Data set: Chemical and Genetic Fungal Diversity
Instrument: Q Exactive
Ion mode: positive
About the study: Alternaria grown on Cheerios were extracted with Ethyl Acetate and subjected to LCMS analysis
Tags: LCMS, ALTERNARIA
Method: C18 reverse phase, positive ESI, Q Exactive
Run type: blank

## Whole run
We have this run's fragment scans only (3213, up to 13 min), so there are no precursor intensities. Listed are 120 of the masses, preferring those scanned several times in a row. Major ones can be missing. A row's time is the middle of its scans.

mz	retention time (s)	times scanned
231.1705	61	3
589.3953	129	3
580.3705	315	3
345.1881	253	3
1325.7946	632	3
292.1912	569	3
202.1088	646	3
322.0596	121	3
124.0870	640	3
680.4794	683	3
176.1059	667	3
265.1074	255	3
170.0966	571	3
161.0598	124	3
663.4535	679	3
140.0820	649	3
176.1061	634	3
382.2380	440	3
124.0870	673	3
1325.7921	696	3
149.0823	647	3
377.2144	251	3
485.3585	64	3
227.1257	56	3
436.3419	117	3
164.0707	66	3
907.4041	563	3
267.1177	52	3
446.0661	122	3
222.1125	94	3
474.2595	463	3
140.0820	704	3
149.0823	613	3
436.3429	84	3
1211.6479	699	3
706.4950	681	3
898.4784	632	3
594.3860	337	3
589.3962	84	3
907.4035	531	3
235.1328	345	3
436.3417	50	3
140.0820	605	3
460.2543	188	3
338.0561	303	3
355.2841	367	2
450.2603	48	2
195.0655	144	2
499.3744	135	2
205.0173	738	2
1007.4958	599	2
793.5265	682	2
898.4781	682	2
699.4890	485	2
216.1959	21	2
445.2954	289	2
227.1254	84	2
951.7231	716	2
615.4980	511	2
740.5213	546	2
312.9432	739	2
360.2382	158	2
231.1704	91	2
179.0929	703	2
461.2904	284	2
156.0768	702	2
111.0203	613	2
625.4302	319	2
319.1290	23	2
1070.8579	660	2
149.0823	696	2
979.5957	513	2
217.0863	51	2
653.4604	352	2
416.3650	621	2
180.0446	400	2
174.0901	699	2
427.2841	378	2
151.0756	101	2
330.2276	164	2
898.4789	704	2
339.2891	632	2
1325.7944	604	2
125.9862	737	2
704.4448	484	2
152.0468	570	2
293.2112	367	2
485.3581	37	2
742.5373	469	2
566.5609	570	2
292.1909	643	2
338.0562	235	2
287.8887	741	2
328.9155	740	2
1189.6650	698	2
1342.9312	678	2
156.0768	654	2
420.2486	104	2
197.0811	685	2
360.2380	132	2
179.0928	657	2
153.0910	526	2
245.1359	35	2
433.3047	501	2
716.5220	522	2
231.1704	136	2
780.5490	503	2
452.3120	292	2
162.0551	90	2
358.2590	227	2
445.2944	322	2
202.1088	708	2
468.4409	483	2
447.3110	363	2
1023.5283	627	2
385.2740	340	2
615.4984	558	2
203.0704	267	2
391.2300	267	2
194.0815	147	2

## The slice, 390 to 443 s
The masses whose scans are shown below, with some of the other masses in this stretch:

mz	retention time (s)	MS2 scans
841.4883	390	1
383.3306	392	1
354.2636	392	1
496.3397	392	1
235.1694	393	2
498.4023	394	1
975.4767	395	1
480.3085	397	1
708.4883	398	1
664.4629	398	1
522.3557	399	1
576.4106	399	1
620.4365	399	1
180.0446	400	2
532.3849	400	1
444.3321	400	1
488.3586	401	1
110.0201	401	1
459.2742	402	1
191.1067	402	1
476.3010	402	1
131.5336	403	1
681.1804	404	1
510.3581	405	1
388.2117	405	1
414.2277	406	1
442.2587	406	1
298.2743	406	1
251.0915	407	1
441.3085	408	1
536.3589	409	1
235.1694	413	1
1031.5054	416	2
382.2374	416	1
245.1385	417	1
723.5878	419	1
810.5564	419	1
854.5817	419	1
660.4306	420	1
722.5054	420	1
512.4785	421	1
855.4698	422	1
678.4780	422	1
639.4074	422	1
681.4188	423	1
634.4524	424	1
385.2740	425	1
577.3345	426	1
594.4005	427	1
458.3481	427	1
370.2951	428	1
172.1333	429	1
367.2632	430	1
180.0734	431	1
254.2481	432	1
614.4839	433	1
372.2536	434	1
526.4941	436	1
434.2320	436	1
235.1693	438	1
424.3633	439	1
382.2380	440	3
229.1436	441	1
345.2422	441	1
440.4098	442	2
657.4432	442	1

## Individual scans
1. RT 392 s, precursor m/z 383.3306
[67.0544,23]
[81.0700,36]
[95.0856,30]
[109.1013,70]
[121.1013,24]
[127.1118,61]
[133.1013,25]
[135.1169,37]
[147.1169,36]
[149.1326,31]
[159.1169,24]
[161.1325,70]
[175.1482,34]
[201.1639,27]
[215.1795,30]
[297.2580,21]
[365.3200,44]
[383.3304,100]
Ion formula C27H43O+; adduct and structure open. Class: Steroids and steroid derivatives.
Ranked candidates for C27H44O2 [M+H-H2O]+: 24-oxocholesterol (LMST01010133), CC(C)C(=O)CCC(C)C1CCC2C3CC=C4CC(O)CCC4(C)C3CCC12C: 0.11; none of these: 0.89
Fragment ions: 383.3304 precursor; 365.3200 C27H41+ (loss of H2O); 297.2580 C22H33+ (loss of C5H10O); 215.1795 C16H23+; 201.1639 C15H21+; 175.1482 C13H19+; 161.1325 C12H17+; 159.1169 C12H15+; 149.1326 C11H17+; 147.1169 C11H15+; 135.1169 C10H15+; 133.1013 C10H13+; 127.1118 C8H15O+; 121.1013 C9H13+; 109.1013 C8H13+; 95.0856 C7H11+; 81.0700 C6H9+; 67.0544 C5H7+

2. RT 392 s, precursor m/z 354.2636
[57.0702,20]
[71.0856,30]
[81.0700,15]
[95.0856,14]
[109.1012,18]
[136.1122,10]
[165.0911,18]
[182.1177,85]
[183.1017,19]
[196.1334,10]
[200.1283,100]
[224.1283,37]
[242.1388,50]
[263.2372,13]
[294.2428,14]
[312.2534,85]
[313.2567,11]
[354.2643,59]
Ion formula C20H36NO4+; adduct and structure open.
Fragment ions: 354.2643 precursor; 312.2534 C18H34NO3+ (loss of C2H2O); 294.2428 C18H32NO2+ (loss of C2H4O2); 263.2372 C18H31O+ (loss of C2H5NO3); 242.1388 C12H20NO4+; 224.1283 C12H18NO3+; 200.1283 C10H18NO3+; 196.1334 C11H18NO2+; 183.1017 C10H15O3+; 182.1177 C10H16NO2+; 165.0911 C10H13O2+; 136.1122 C9H14N+; 109.1012 C8H13+; 95.0856 C7H11+; 81.0700 C6H9+; 71.0856 C5H11+; 57.0702 C4H9+

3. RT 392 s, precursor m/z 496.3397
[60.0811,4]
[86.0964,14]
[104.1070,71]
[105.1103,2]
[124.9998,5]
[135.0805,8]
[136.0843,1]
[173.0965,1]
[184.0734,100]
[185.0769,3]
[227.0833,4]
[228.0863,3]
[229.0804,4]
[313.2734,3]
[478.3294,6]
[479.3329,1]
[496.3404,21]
Lipid: LPC 16:0 (C24H50NO7P, [M+H]+). The spectrum gives chain length, not branching or attachment site.
Fragment ions: 496.3404 precursor; 478.3294 C24H49NO6P+ (loss of H2O); 184.0734 C5H15NO4P+; 135.0805 C9H11O+; 124.9998 C2H6O4P+; 104.1070 C5H14NO+; 86.0964 C5H12N+

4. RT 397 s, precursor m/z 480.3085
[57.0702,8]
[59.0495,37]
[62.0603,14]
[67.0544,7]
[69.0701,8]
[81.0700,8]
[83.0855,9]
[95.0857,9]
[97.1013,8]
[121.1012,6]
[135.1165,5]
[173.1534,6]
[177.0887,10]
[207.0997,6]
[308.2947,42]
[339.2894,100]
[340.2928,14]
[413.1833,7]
Fragments are those of a lysophosphatidylethanolamine. Mass fits LPE 18:1, C23H46NO7P, as [M+H]+. Double-bond position and branching are not determined.
Fragment ions: 339.2894 C21H39O3+; 308.2947 C20H38NO+; 173.1534 C10H21O2+; 135.1165 C10H15+; 121.1012 C9H13+; 97.1013 C7H13+; 95.0857 C7H11+; 83.0855 C6H11+; 81.0700 C6H9+; 69.0701 C5H9+; 67.0544 C5H7+; 62.0603 C2H8NO+; 59.0495 C3H7O+; 57.0702 C4H9+

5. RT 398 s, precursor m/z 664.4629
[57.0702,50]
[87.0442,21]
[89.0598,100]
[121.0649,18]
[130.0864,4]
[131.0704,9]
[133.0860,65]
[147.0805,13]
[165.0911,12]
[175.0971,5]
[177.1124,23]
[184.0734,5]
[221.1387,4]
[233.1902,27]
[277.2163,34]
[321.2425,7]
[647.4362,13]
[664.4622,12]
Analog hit: Nonoxynol-9 | CCCCCCCCCc1ccc(OCCOCCOCCOCCOCCOCCOCCOCCOCCO)cc1 | [M+NH4]+ | delta +30.0106 | +CH2O. That gives C34H62O11 ([M+NH4]+). The formula is firmer than the structure.
Fragment ions: 664.4622 precursor; 647.4362 C34H63O11+ (loss of NH3); 321.2425 C20H33O3+; 277.2163 C18H29O2+; 221.1387 C10H21O5+; 177.1124 C8H17O4+; 175.0971 C8H15O4+; 165.0911 C10H13O2+; 147.0805 C10H11O+; 133.0860 C6H13O3+; 131.0704 C6H11O3+; 121.0649 C8H9O+; 89.0598 C4H9O2+; 87.0442 C4H7O2+; 57.0702 C4H9+

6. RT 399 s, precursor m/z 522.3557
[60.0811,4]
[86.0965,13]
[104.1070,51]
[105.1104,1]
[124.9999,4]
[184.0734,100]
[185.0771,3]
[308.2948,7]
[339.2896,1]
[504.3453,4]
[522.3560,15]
Lipid: LPC 18:1 (C26H52NO7P, [M+H]+). The chain is known only by its carbons and double bonds.
Fragment ions: 522.3560 precursor; 504.3453 C26H51NO6P+ (loss of H2O); 308.2948 C20H38NO+; 184.0734 C5H15NO4P+; 124.9999 C2H6O4P+; 104.1070 C5H14NO+; 86.0965 C5H12N+

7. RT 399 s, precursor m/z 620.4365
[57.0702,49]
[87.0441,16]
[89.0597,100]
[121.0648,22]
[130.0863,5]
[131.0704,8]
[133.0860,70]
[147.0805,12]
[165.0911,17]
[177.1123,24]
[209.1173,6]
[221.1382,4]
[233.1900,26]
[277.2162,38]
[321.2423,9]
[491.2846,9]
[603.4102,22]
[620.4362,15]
Ion formula C32H62NO10+; adduct and structure open.
Fragment ions: 620.4362 precursor; 603.4102 C32H59O10+ (loss of NH3); 491.2846 C24H43O10+; 321.2423 C20H33O3+; 277.2162 C18H29O2+; 233.1900 C16H25O+; 221.1382 C10H21O5+; 209.1173 C12H17O3+; 177.1123 C8H17O4+; 165.0911 C10H13O2+; 147.0805 C10H11O+; 133.0860 C6H13O3+; 131.0704 C6H11O3+; 121.0648 C8H9O+; 89.0597 C4H9O2+; 87.0441 C4H7O2+; 57.0702 C4H9+

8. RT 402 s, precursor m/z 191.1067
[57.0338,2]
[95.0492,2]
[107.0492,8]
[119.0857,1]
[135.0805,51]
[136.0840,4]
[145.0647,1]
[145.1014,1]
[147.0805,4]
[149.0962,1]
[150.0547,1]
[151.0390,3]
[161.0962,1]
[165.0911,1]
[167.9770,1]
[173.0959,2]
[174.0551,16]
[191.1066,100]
Ion formula C12H15O2+; adduct and structure open.
Fragment ions: 191.1066 precursor; 147.0805 C10H11O+ (loss of C2H4O); 135.0805 C9H11O+ (loss of C3H4O); 107.0492 C7H7O+ (loss of C5H8O); 57.0338 C3H5O+

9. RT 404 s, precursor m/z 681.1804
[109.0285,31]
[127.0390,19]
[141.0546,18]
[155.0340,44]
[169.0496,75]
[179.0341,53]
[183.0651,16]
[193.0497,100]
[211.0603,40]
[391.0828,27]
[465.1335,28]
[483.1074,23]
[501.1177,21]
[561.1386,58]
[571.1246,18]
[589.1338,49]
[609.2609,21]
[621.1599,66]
Ion C34H33O15+, likely [M+H]+ of C34H32O15; structure open. Class: Benzopyrans.
Ranked candidates for C34H32O15 [M+H]+: COC(=O)C12Oc3c(c(O)cc(C)c3-c3ccc4c(c3O)C(=O)C3C(=O)CC(C)C(O)C3(C(=O)OC)O4)C(=O)C1C(=O)CCC2OC(C)=O: 0.20; COC(=O)C12Oc3cc(C)c(-c4ccc(O)c5c4OC4(C(=O)OC)C(C(=O)CC(C)C4OC(C)=O)C5=O)c(O)c3C(=O)C1C(=O)CCC2O: 0.11; none of these: 0.69
Fragment ions: 621.1599 C32H29O13+ (loss of C2H4O2); 589.1338 C31H25O12+ (loss of C3H8O3); 571.1246 C31H23O11+; 561.1386 C30H25O11+; 501.1177 C28H21O9+; 483.1074 C28H19O8+; 465.1335 C29H21O6+; 391.0828 C22H15O7+; 211.0603 C10H11O5+; 193.0497 C10H9O4+; 183.0651 C9H11O4+; 179.0341 C9H7O4+; 169.0496 C8H9O4+; 155.0340 C7H7O4+; 141.0546 C7H9O3+; 127.0390 C6H7O3+; 109.0285 C6H5O2+

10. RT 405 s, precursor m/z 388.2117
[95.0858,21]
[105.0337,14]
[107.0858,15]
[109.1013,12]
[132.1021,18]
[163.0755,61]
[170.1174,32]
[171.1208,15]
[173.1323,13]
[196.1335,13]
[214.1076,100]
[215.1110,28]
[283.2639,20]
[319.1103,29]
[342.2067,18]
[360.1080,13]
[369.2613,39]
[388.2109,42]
Ion formula C22H30NO5+; adduct and structure open.
Fragment ions: 388.2109 precursor; 342.2067 C21H28NO3+ (loss of CH2O2); 214.1076 C10H16NO4+; 196.1335 C11H18NO2+; 173.1323 C13H17+; 170.1174 C9H16NO2+; 163.0755 C10H11O2+; 132.1021 C6H14NO2+; 109.1013 C8H13+; 107.0858 C8H11+; 105.0337 C7H5O+; 95.0858 C7H11+

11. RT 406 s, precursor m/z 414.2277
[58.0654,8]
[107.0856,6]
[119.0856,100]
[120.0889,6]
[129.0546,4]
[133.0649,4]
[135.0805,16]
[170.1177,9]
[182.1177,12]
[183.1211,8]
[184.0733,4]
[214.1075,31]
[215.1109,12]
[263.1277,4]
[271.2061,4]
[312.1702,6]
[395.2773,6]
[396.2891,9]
Ion formula C24H32NO5+; adduct and structure open.
Fragment ions: 271.2061 C19H27O+; 214.1075 C10H16NO4+; 182.1177 C10H16NO2+; 170.1177 C9H16NO2+; 135.0805 C9H11O+; 133.0649 C9H9O+; 129.0546 C6H9O3+; 119.0856 C9H11+; 107.0856 C8H11+; 58.0654 C3H8N+

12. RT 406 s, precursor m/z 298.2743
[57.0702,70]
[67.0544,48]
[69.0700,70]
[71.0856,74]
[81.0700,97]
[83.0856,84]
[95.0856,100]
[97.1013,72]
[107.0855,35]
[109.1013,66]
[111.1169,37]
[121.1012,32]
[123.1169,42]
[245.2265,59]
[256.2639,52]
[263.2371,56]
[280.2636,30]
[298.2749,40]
Ion formula C18H36NO2+; adduct and structure open.
Fragment ions: 298.2749 precursor; 280.2636 C18H34NO+ (loss of H2O); 263.2371 C18H31O+ (loss of H2O + NH3); 256.2639 C16H34NO+ (loss of C2H2O); 245.2265 C18H29+ (loss of 2 H2O + NH3); 123.1169 C9H15+; 121.1012 C9H13+; 111.1169 C8H15+; 109.1013 C8H13+; 107.0855 C8H11+; 97.1013 C7H13+; 95.0856 C7H11+; 83.0856 C6H11+; 81.0700 C6H9+; 71.0856 C5H11+; 69.0700 C5H9+; 67.0544 C5H7+; 57.0702 C4H9+

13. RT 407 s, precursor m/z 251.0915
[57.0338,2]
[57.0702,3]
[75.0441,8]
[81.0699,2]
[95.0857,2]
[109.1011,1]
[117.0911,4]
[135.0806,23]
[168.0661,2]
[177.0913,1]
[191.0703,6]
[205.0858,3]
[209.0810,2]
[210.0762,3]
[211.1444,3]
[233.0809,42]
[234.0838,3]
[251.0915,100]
[M+H]+ of C13H14O5: Citrinin, CC1=C2C(=COC(C)C2C)C(=O)C(C(=O)O)=C1O.
Ranked candidates for C13H14O5 [M+H]+: Citrinin, CC1=C2C(=COC(C)C2C)C(=O)C(C(=O)O)=C1O: 1.00; none of these: 0.00
Fragment ions: 251.0915 precursor; 233.0809 C13H13O4+ (loss of H2O); 209.0810 C11H13O4+ (loss of C2H2O); 205.0858 C12H13O3+ (loss of CH2O2); 191.0703 C11H11O3+ (loss of C2H4O2); 135.0806 C9H11O+; 95.0857 C7H11+; 75.0441 C3H7O2+; 57.0702 C4H9+; 57.0338 C3H5O+

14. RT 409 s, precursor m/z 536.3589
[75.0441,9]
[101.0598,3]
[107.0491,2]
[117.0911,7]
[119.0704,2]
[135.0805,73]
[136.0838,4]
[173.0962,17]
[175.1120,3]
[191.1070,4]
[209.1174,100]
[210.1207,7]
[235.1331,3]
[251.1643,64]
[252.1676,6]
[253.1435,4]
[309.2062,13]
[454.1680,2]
Ion C30H50NO7+, likely [M+NH4]+ of C30H46O7; structure open. Class: Benzene and substituted derivatives.
Fragment ions: 309.2062 C18H29O4+; 251.1643 C15H23O3+; 209.1174 C12H17O3+; 173.0962 C12H13O+; 135.0805 C9H11O+; 117.0911 C6H13O2+; 75.0441 C3H7O2+

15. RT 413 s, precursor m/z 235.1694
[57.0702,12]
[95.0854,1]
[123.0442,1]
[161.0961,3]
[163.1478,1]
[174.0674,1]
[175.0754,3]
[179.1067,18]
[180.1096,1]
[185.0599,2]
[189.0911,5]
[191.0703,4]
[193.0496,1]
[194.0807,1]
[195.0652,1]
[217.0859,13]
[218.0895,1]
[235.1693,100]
Ion C15H23O2+, likely [M+H]+ of C15H22O2; structure open.
Ranked candidates for C15H22O2 [M+H]+: 3,5-Ditert-butyl-4-hydroxybenzaldehyde, CC(C)(C)c1cc(C=O)cc(C(C)(C)C)c1O: 0.39; 3,5-Di-tert-butylsalicylaldehyde, CC(C)(C)c1cc(C=O)c(O)c(C(C)(C)C)c1: 0.19; 3,5-Di-tert-butylbenzoic acid, CC(C)(C)c1cc(C(=O)O)cc(C(C)(C)C)c1: 0.04; none of these: 0.38
Fragment ions: 235.1693 precursor; 179.1067 C11H15O2+ (loss of C4H8); 163.1478 C12H19+ (loss of C3H4O2); 161.0961 C11H13O+ (loss of C4H10O); 123.0442 C7H7O2+; 95.0854 C7H11+; 57.0702 C4H9+

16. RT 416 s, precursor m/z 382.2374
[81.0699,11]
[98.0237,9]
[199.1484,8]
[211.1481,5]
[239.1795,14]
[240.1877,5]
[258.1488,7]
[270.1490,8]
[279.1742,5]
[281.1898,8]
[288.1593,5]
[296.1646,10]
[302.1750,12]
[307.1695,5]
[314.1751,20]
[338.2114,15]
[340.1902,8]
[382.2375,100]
Ion formula C24H32NO3+; adduct and structure open.
Fragment ions: 382.2375 precursor; 340.1902 C21H26NO3+ (loss of C3H6); 338.2114 C22H28NO2+ (loss of C2H4O); 314.1751 C19H24NO3+ (loss of C5H8); 307.1695 C21H23O2+ (loss of C3H9NO); 302.1750 C18H24NO3+ (loss of C6H8); 296.1646 C19H22NO2+ (loss of C5H10O); 288.1593 C17H22NO3+ (loss of C7H10); 281.1898 C20H25O+; 279.1742 C20H23O+; 270.1490 C17H20NO2+; 258.1488 C16H20NO2+; 240.1877 C18H24+•; 239.1795 C18H23+; 211.1481 C16H19+; 199.1484 C15H19+; 98.0237 C4H4NO2+; 81.0699 C6H9+

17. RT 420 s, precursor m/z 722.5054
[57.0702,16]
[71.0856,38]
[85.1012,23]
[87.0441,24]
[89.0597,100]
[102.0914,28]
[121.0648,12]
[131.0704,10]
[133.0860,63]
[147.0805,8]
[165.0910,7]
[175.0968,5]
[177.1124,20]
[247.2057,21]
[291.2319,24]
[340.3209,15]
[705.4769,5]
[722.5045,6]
Ion formula C37H72NO12+; adduct and structure open.
Fragment ions: 722.5045 precursor; 705.4769 C37H69O12+ (loss of NH3); 340.3209 C21H42NO2+; 291.2319 C19H31O2+; 247.2057 C17H27O+; 177.1124 C8H17O4+; 175.0968 C8H15O4+; 165.0910 C10H13O2+; 147.0805 C10H11O+; 133.0860 C6H13O3+; 131.0704 C6H11O3+; 121.0648 C8H9O+; 89.0597 C4H9O2+; 87.0441 C4H7O2+; 85.1012 C6H13+; 71.0856 C5H11+; 57.0702 C4H9+

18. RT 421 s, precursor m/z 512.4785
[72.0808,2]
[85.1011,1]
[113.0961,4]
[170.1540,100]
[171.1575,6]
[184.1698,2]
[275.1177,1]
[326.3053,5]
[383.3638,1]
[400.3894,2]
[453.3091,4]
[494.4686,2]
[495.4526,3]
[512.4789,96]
Tentative composition C30H62N3O3+.
Fragment ions: 512.4789 precursor; 326.3053 C20H40NO2+; 170.1540 C10H20NO+; 113.0961 C7H13O+

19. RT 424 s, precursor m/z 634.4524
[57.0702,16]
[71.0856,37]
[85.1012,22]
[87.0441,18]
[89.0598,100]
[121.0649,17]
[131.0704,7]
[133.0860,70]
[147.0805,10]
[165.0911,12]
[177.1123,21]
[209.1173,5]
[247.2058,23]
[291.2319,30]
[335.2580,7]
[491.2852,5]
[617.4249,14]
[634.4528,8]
Neutral formula C33H60O10 ([M+NH4]+); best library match Nonoxynol-9, SMILES c1cc(OCCOCCOCCOCCOCCOCCOCCOCCOCCO)ccc1CCCCCCCCC. Regioisomers cannot be ruled out by MS2. Compound class: Phenol ethers.
Fragment ions: 634.4528 precursor; 617.4249 C33H61O10+ (loss of NH3); 491.2852 C24H43O10+; 335.2580 C21H35O3+; 291.2319 C19H31O2+; 247.2058 C17H27O+; 209.1173 C12H17O3+; 177.1123 C8H17O4+; 165.0911 C10H13O2+; 147.0805 C10H11O+; 133.0860 C6H13O3+; 131.0704 C6H11O3+; 121.0649 C8H9O+; 89.0598 C4H9O2+; 87.0441 C4H7O2+; 85.1012 C6H13+; 71.0856 C5H11+; 57.0702 C4H9+

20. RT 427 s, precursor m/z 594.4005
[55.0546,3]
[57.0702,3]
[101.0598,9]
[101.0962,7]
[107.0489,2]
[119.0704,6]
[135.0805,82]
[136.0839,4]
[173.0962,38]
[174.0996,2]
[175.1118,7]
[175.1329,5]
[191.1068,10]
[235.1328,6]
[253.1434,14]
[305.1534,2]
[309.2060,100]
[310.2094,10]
Ion C33H56NO8+, likely [M+NH4]+ of C33H52O8; structure open. Class: Benzene and substituted derivatives.
Ranked candidates for C33H52O8 [M+NH4]+: CCCCOCCOCC(O)COc1ccc(C(C)(C)c2ccc(OCC(O)COCCOCCCC)cc2)cc1 (in silico): 0.21; none of these: 0.79
Fragment ions: 309.2060 C18H29O4+; 253.1434 C14H21O4+; 235.1328 C14H19O3+; 191.1068 C12H15O2+; 175.1329 C9H19O3+; 175.1118 C12H15O+; 173.0962 C12H13O+; 135.0805 C9H11O+; 119.0704 C5H11O3+; 101.0962 C6H13O+; 101.0598 C5H9O2+

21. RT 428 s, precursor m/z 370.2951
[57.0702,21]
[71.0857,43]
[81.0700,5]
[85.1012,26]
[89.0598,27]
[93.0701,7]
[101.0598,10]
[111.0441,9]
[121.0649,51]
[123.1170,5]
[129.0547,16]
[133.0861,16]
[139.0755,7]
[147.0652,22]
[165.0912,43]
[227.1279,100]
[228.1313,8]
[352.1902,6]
Ion C21H40NO4+, likely [M+NH4]+ of C21H36O4; structure open. Class: Phenol ethers.
Fragment ions: 227.1279 C12H19O4+; 165.0912 C10H13O2+; 147.0652 C6H11O4+; 139.0755 C8H11O2+; 129.0547 C6H9O3+; 123.1170 C9H15+; 121.0649 C8H9O+; 111.0441 C6H7O2+; 101.0598 C5H9O2+; 93.0701 C7H9+; 85.1012 C6H13+; 81.0700 C6H9+; 71.0857 C5H11+; 57.0702 C4H9+

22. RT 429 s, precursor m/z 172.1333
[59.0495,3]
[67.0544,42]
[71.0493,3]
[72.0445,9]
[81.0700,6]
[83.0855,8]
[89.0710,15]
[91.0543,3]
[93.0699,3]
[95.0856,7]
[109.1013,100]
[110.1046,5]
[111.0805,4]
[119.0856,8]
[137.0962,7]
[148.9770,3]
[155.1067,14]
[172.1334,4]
Ion formula C9H18NO2+; adduct and structure open.
Fragment ions: 172.1334 precursor; 155.1067 C9H15O2+ (loss of NH3); 137.0962 C9H13O+ (loss of H2O + NH3); 119.0856 C9H11+ (loss of 2 H2O + NH3); 109.1013 C8H13+ (loss of CH5NO2); 95.0856 C7H11+ (loss of C2H7NO2); 83.0855 C6H11+ (loss of C3H7NO2); 81.0700 C6H9+ (loss of C3H9NO2); 67.0544 C5H7+

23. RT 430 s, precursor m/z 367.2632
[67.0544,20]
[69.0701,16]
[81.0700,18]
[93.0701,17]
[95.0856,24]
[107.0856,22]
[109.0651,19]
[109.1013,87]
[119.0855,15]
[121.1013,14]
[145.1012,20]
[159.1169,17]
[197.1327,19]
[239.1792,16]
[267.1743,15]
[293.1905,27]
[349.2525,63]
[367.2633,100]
Ion formula C25H35O2+; adduct and structure open.
Fragment ions: 367.2633 precursor; 349.2525 C25H33O+ (loss of H2O); 293.1905 C21H25O+ (loss of C4H10O); 267.1743 C19H23O+; 239.1792 C18H23+; 197.1327 C15H17+; 159.1169 C12H15+; 145.1012 C11H13+; 121.1013 C9H13+; 119.0855 C9H11+; 109.1013 C8H13+; 109.0651 C7H9O+; 107.0856 C8H11+; 95.0856 C7H11+; 93.0701 C7H9+; 81.0700 C6H9+; 69.0701 C5H9+; 67.0544 C5H7+

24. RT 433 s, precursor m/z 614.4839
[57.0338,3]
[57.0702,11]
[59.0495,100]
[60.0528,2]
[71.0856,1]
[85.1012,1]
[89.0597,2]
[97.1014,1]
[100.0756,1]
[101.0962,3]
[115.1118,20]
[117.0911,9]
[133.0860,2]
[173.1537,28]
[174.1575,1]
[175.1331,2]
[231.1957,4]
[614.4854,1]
Ion C31H68NO10+, likely [M+NH4]+ of C31H64O10; structure open. Class: Organooxygen compounds.
Ranked candidates for C31H64O10 [M+NH4]+: CCCCOCC(C)OCC(C)OCC(C)OCC(C)OCC(C)OCC(C)OCC(C)OCC(C)OCC(C)O: 0.46; CCCCOC(C)COC(C)COC(C)COC(C)COC(C)COC(C)COC(C)COC(C)COC(C)CO: 0.09; none of these: 0.45
Fragment ions: 614.4854 precursor; 231.1957 C13H27O3+; 173.1537 C10H21O2+; 117.0911 C6H13O2+; 115.1118 C7H15O+; 59.0495 C3H7O+; 57.0702 C4H9+

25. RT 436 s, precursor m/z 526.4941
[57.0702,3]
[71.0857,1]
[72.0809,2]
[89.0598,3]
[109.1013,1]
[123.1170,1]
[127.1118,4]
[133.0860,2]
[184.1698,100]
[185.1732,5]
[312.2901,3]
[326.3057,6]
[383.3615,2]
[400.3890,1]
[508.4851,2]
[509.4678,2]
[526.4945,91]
Ion C31H64N3O3+, likely [M+H]+ of C31H63N3O3; structure open.
Ranked candidates for C31H63N3O3 [M+H]+: CCCCCCCC(=O)NCCCNCCCCNC(=O)CCCCCCCCCCCCCCCO (in silico): 0.06; CCCCCCCCCCCCCC(O)CC(=O)NCCCCNCCCNC(=O)CCCCCCC (in silico): 0.04; none of these: 0.90
Fragment ions: 526.4945 precursor; 326.3057 C20H40NO2+; 184.1698 C11H22NO+; 127.1118 C8H15O+

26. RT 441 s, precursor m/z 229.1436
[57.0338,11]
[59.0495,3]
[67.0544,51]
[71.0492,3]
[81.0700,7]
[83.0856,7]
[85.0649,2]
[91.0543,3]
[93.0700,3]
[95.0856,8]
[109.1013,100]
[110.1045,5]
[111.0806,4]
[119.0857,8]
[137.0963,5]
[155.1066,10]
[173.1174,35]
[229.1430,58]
Ion C12H21O4+, likely [M+H]+ of C12H20O4; structure open.
Fragment ions: 229.1430 precursor; 173.1174 C9H17O3+ (loss of C3H4O); 155.1066 C9H15O2+ (loss of C3H6O2); 137.0963 C9H13O+ (loss of C3H8O3); 119.0857 C9H11+; 109.1013 C8H13+; 95.0856 C7H11+; 83.0856 C6H11+; 81.0700 C6H9+; 67.0544 C5H7+; 57.0338 C3H5O+

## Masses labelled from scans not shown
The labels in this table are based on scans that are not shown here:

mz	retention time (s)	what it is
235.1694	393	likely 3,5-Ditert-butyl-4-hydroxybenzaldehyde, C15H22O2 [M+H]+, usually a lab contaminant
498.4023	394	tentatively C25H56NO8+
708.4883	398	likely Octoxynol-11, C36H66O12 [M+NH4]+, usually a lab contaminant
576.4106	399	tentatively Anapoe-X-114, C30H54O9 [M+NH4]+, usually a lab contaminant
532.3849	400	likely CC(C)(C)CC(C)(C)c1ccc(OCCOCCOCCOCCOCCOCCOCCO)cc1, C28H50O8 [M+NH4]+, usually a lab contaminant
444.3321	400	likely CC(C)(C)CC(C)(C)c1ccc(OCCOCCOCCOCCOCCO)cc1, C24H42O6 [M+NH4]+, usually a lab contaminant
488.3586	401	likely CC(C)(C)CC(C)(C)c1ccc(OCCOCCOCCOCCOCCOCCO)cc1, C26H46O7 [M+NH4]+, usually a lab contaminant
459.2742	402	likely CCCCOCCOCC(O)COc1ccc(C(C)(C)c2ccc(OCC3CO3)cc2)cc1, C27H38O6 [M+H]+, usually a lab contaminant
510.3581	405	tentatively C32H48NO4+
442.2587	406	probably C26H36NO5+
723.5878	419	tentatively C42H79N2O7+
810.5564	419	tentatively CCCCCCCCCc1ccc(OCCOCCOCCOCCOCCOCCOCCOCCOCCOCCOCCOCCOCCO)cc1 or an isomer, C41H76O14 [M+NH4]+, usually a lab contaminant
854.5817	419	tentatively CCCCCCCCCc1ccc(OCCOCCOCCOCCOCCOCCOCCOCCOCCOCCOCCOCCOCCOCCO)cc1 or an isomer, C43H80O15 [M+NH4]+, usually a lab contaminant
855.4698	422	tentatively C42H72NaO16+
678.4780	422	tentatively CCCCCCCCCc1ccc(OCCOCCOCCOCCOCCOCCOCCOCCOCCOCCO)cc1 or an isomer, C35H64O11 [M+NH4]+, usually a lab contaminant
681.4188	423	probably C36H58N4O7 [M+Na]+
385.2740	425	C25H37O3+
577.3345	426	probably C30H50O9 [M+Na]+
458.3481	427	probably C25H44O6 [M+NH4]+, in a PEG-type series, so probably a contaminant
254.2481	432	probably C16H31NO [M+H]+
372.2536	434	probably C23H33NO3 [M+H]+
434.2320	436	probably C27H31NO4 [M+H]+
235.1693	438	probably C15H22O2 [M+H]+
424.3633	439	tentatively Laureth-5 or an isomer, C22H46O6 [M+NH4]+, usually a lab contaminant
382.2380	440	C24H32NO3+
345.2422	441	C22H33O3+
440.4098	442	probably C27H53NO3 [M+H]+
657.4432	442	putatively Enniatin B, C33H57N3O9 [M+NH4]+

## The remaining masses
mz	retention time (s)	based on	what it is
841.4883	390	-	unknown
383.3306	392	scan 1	C27H43O+
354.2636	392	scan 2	C20H36NO4+
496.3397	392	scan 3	LPC 16:0, C24H50NO7P [M+H]+
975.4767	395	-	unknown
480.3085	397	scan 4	LPE 18:1, C23H46NO7P [M+H]+
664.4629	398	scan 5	probably C34H62O11 [M+NH4]+, in a PEG-type series, so probably a contaminant
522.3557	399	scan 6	LPC 18:1, C26H52NO7P [M+H]+
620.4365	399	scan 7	C32H62NO10+, in a PEG-type series, so probably a contaminant
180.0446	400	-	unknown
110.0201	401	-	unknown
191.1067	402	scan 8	C12H15O2+
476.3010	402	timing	probably [M+NH4]+ of the molecule that gives 459.2742 (C27H38O6), usually a lab contaminant
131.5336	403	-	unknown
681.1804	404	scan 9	probably C34H32O15 [M+H]+
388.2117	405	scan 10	C22H30NO5+
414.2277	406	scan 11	C24H32NO5+
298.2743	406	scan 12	C18H36NO2+
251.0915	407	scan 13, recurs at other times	Citrinin, C13H14O5 [M+H]+ (perhaps background, or a peak's tail)
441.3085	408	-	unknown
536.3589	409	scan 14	probably C30H46O7 [M+NH4]+
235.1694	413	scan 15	probably C15H22O2 [M+H]+
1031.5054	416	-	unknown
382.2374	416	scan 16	C24H32NO3+
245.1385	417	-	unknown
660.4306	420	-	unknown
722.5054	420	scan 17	C37H72NO12+, in a PEG-type series, so probably a contaminant
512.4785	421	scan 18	tentatively C30H62N3O3+
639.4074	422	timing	probably [M+Na]+ of the molecule that gives 634.4524 (putatively Nonoxynol-9), usually a lab contaminant
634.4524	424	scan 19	putatively Nonoxynol-9, C33H60O10 [M+NH4]+, usually a lab contaminant
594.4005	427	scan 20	probably C33H52O8 [M+NH4]+
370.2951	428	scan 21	probably C21H36O4 [M+NH4]+
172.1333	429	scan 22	C9H18NO2+
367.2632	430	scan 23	C25H35O2+
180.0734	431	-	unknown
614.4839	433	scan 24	probably C31H64O10 [M+NH4]+
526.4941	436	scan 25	probably C31H63N3O3 [M+H]+
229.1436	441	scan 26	probably C12H20O4 [M+H]+

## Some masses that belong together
- At 402 s, 2 masses probably come from one molecule, likely CCCCOCCOCC(O)COc1ccc(C(C)(C)c2ccc(OCC3CO3)cc2)cc1 (C27H38O6), usually a lab contaminant: 459.2742 [M+H]+ and 476.3010 [M+NH4]+.
- At 424 s, 2 masses probably come from one molecule, putatively Nonoxynol-9 (C33H60O10), usually a lab contaminant: 634.4524 [M+NH4]+ and 639.4074 [M+Na]+.